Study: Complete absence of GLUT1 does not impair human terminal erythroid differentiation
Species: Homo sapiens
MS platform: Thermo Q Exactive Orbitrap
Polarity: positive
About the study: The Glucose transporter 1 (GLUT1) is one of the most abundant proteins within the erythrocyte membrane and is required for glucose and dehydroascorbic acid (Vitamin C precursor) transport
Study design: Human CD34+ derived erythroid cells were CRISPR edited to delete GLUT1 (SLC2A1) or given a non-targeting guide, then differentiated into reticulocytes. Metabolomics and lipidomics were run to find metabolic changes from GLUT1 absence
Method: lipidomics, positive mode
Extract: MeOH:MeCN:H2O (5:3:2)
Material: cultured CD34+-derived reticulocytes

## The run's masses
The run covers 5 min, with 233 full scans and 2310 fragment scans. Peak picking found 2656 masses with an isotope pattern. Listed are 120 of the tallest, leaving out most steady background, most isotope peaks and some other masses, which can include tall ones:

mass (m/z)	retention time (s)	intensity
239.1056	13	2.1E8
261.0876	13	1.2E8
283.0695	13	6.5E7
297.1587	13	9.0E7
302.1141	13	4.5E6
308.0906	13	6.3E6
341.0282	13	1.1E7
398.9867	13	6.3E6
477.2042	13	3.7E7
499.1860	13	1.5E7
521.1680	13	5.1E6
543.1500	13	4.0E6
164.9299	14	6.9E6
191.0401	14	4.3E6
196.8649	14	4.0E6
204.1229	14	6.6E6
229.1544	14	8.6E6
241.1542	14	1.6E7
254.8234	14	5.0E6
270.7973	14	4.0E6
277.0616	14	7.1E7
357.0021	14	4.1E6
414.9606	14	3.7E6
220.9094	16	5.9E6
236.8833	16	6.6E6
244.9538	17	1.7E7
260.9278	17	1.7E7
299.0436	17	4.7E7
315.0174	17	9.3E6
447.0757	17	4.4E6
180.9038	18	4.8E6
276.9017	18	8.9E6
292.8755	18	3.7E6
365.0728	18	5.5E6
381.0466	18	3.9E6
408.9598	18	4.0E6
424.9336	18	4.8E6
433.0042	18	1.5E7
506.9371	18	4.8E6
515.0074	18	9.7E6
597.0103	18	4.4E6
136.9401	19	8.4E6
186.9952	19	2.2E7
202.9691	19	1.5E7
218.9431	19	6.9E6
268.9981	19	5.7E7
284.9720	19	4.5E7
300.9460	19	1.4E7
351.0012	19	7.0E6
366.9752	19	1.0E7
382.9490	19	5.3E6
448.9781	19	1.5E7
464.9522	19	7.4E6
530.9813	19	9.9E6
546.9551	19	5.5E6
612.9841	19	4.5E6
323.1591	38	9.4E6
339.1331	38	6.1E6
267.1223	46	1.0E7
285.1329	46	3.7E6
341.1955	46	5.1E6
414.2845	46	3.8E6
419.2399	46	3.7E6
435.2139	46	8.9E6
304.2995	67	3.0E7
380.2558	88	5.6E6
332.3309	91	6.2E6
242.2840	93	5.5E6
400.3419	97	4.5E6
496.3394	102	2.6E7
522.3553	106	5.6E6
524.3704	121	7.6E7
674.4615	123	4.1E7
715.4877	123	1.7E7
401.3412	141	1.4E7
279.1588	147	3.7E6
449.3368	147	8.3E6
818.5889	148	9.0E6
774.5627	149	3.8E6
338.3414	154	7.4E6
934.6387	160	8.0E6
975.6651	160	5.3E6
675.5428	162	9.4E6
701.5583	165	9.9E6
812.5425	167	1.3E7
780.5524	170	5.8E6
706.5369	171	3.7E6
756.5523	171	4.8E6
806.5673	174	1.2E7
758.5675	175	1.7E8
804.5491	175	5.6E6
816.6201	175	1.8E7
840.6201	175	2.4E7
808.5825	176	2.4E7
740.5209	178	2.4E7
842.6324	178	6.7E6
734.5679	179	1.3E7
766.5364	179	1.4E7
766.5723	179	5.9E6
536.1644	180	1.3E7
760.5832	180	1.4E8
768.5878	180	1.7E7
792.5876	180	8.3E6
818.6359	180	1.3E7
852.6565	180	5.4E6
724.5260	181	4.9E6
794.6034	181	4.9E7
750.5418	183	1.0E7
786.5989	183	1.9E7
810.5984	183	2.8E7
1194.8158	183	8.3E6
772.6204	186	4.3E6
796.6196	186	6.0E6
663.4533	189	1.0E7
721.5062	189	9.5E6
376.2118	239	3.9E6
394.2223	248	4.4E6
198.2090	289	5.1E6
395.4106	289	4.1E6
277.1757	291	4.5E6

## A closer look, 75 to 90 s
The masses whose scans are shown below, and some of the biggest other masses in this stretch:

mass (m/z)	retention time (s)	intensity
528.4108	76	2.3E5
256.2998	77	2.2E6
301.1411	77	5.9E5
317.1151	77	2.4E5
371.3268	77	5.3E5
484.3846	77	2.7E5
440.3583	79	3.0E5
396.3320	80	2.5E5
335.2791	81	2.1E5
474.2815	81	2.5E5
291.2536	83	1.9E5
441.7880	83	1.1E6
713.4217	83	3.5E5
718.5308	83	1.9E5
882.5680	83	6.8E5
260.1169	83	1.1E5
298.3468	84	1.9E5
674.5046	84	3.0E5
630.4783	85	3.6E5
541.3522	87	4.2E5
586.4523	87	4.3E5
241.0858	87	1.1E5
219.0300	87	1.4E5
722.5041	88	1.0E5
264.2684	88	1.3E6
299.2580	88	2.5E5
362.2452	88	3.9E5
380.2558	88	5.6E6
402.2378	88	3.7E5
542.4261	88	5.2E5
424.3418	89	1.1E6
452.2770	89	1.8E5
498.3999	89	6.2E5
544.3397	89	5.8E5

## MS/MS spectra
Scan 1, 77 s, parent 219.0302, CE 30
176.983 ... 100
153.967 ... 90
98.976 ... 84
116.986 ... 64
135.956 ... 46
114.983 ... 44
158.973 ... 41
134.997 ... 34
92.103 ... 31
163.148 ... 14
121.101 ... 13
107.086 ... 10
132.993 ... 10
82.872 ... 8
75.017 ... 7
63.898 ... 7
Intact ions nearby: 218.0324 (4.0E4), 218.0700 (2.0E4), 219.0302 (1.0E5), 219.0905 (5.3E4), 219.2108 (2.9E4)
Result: Reads as inorganic or metal-containing ion. (p = 0.80) The spectrum may be mixed.

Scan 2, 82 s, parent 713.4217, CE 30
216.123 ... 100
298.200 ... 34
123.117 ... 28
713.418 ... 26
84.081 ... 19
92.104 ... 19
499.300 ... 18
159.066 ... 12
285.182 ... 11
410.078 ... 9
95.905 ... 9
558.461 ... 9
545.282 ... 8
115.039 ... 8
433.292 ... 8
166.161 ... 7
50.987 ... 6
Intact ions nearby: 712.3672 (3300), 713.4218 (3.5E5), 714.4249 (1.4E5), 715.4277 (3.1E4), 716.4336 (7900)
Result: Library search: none. No confident formula.

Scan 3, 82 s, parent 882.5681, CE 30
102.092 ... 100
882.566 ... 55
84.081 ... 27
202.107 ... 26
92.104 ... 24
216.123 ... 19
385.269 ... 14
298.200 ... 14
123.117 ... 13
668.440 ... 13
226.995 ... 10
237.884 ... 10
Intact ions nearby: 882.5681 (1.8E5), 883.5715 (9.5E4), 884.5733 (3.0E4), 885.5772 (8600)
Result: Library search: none. No confident formula.

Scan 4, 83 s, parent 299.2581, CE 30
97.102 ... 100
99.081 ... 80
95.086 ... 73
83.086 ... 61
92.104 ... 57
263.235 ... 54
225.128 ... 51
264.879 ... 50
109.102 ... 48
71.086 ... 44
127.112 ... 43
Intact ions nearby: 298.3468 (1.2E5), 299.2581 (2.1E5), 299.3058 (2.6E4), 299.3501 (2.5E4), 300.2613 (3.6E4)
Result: Composition C18H35O3+; not identified further. (p = 1.00).
Peak assignments:
- 127.112 C8H15O+ loss of C10H20O2
- 109.102 C8H13+ loss of C10H22O3
- 99.081 C6H11O+
- 97.102 C7H13+
- 95.086 C7H11+
- 83.086 C6H11+
- 71.086 C5H11+

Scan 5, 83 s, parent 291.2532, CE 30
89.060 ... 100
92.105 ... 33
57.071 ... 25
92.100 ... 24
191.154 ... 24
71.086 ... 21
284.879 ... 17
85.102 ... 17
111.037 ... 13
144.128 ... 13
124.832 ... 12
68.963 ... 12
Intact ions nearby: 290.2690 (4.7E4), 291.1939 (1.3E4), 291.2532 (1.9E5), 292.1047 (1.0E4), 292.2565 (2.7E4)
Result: Tentatively 2-[2-(2-decoxyethoxy)ethoxy]ethanol, CCCCCCCCCCOCCOCCOCCO or a related isomer (C16H34O4, [M+H]+). (p = 0.56). Likely class: Organooxygen compounds.
Peak assignments:
- 85.102 C6H13+
- 71.086 C5H11+
- 57.071 C4H9+

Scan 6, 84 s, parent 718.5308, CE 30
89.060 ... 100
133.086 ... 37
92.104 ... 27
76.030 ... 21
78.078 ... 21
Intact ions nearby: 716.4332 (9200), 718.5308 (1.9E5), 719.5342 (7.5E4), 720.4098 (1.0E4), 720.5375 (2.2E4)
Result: Tentatively CCCCCCCCCCCOCCOCCOCCOCCOCCOCCOCCOCCOCCOCCOCCOCCO or a related isomer (C35H72O13, [M+NH4]+). (p = 0.51).
Peak assignments:
- 133.086 C6H13O3+
- 89.060 C4H9O2+
- 76.030 C6H4+•
Possible structures for C35H72O13 [M+NH4]+ (probability):
- CCCCCCCCCCCOCCOCCOCCOCCOCCOCCOCCOCCOCCOCCOCCOCCO 26%
- none of these 74%

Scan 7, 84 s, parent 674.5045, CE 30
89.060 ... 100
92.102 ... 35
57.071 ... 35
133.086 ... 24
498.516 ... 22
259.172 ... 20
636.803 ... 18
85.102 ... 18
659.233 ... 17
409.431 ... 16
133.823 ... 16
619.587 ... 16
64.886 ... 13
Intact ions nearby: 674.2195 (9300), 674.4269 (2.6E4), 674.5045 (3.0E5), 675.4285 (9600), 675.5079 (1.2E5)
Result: Best ion formula, uncertain: C33H72NO12+. (p = 0.51).
Peak assignments:
- 133.086 C6H13O3+
- 89.060 C4H9O2+
- 85.102 C6H13+
- 57.071 C4H9+

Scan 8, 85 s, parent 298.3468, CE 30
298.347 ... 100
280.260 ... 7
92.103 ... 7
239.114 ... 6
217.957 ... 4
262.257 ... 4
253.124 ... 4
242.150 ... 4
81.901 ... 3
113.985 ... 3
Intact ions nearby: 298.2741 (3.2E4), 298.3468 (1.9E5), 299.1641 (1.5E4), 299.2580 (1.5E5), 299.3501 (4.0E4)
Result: Best ion formula, uncertain: C20H44N+.

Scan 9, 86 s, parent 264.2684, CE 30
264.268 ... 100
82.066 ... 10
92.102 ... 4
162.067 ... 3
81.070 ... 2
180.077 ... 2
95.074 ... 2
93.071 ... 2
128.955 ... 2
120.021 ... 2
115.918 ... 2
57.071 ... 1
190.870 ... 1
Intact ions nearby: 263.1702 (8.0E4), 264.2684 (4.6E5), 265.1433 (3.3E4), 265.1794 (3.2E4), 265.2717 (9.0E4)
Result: Best ion formula, uncertain: C18H34N+. (p = 0.82).
Peak assignments:
- 264.268 C18H34N+ (precursor)
- 93.071 C7H9+ loss of C11H25N
- 82.066 C5H8N+ loss of C13H26
- 81.070 C6H9+ loss of C12H25N
- 57.071 C4H9+
Possible structures for C18H33N [M+H]+ (probability):
- 3-tetradecyl-1H-pyrrole, CCCCCCCCCCCCCCc1cc[nH]c1 9%
- octadec-3-enenitrile, CCCCCCCCCCCCCCC=CCC#N 4%
- 2-methyl-3-tridecyl-1H-pyrrole, CCCCCCCCCCCCCc1cc[nH]c1C 3%
- none of these 84%

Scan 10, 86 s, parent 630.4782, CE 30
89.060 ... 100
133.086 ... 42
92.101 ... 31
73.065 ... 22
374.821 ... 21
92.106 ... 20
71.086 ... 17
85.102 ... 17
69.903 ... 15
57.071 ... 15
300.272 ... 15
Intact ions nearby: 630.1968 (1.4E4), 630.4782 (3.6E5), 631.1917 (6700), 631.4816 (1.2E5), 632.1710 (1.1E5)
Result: Tentatively CCCCCCCCCCCOCCOCCOCCOCCOCCOCCOCCOCCOCCOCCO or a related isomer (C31H64O11, [M+NH4]+). (p = 0.55). Likely class: Organooxygen compounds.
Peak assignments:
- 133.086 C6H13O3+
- 89.060 C4H9O2+
- 85.102 C6H13+
- 73.065 C4H9O+
- 71.086 C5H11+
- 57.071 C4H9+

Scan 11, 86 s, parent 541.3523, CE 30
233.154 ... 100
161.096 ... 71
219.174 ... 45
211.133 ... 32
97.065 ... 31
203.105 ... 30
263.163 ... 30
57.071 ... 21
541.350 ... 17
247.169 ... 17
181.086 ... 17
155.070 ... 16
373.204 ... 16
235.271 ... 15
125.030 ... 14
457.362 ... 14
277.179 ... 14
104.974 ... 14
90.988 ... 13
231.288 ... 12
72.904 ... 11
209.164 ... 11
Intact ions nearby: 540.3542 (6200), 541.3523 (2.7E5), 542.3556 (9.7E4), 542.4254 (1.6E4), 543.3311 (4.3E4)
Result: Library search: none. No confident formula.

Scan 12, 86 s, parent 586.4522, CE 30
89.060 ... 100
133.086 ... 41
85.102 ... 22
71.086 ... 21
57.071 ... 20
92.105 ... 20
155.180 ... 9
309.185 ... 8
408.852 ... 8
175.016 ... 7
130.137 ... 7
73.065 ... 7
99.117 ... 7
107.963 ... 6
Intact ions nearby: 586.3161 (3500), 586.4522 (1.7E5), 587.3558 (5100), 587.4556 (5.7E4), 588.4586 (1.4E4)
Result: Tentatively CCCCCCCCCCCOCCOCCOCCOCCOCCOCCOCCOCCOCCO or a related isomer (C29H60O10, [M+NH4]+). (p = 0.50).
Peak assignments:
- 155.180 C11H23+
- 133.086 C6H13O3+
- 99.117 C7H15+
- 89.060 C4H9O2+
- 85.102 C6H13+
- 73.065 C4H9O+
- 71.086 C5H11+
- 57.071 C4H9+

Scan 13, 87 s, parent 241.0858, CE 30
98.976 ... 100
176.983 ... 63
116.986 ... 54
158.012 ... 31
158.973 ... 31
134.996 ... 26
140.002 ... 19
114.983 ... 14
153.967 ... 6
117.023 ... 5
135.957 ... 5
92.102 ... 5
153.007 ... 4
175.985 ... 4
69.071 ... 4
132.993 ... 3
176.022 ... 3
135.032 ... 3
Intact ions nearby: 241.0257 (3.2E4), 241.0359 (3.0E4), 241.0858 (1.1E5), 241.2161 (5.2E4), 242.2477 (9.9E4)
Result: Likely calcium adduct ion: CaC9H17N2O3+. (p = 0.76) The spectrum may be mixed.

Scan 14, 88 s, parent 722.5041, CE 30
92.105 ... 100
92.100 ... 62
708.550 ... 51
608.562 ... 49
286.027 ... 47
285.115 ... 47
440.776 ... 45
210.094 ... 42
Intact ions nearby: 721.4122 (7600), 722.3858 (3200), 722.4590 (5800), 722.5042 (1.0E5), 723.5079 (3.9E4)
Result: Composition C37H72NO12+; not identified further. This scan alone may not settle the call. Much of the strong signal is not assigned to this ion.

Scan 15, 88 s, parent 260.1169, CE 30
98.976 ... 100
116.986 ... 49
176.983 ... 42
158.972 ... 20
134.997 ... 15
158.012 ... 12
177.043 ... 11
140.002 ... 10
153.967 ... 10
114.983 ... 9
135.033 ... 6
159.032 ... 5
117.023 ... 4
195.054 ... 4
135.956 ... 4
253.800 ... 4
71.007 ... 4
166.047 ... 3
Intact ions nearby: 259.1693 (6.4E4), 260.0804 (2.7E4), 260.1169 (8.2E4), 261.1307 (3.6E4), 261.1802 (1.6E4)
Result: Likely calcium adduct ion: CaC10H22NO4+. (p = 0.93)

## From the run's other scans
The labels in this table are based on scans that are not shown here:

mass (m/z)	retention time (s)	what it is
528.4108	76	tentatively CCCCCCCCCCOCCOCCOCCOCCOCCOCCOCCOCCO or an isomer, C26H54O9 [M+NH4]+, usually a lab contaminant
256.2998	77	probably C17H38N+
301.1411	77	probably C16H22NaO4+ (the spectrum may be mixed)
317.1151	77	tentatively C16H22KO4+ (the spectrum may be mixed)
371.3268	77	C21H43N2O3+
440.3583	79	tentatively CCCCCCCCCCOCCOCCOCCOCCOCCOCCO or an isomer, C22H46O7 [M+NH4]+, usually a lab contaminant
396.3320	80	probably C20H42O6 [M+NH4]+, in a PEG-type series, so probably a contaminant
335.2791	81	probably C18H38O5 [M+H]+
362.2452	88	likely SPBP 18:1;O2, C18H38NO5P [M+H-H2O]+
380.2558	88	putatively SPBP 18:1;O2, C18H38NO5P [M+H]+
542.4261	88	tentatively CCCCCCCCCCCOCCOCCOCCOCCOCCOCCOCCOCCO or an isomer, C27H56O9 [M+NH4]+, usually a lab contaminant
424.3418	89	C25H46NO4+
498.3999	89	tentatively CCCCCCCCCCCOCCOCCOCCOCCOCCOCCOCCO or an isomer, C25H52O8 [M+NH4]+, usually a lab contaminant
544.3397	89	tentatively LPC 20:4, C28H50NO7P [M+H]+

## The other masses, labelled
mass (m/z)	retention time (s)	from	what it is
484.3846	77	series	probably a PEG-type polymer or detergent, one of a series 44.026 Da apart in neutral mass
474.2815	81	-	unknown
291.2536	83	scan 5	tentatively 2-[2-(2-decoxyethoxy)ethoxy]ethanol or an isomer, C16H34O4 [M+H]+, usually a lab contaminant
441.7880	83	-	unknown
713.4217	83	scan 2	unknown
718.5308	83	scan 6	tentatively CCCCCCCCCCCOCCOCCOCCOCCOCCOCCOCCOCCOCCOCCOCCOCCO or an isomer, C35H72O13 [M+NH4]+, usually a lab contaminant
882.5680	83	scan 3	unknown
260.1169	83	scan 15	probably a calcium adduct ion
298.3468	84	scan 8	tentatively C20H44N+
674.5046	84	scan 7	tentatively C33H72NO12+, in a PEG-type series, so probably a contaminant
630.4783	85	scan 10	tentatively CCCCCCCCCCCOCCOCCOCCOCCOCCOCCOCCOCCOCCOCCO or an isomer, C31H64O11 [M+NH4]+, usually a lab contaminant
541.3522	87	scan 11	unknown
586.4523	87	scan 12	tentatively CCCCCCCCCCCOCCOCCOCCOCCOCCOCCOCCOCCOCCO or an isomer, C29H60O10 [M+NH4]+, usually a lab contaminant
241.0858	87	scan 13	probably a calcium adduct ion
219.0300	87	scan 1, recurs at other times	probably an inorganic or metal-containing ion (perhaps background, or a peak's tail)
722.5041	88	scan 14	probably C37H72NO12+ (the spectrum may be mixed)
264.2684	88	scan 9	tentatively C18H34N+
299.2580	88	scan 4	C18H35O3+
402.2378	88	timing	probably [M+Na]+ of the molecule that gives 380.2558 (putatively SPBP 18:1;O2)
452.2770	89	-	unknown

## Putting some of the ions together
- At 88 s, 2 masses probably come from one molecule, putatively SPBP 18:1;O2 (C18H38NO5P): 380.2558 [M+H]+ and 402.2378 [M+Na]+.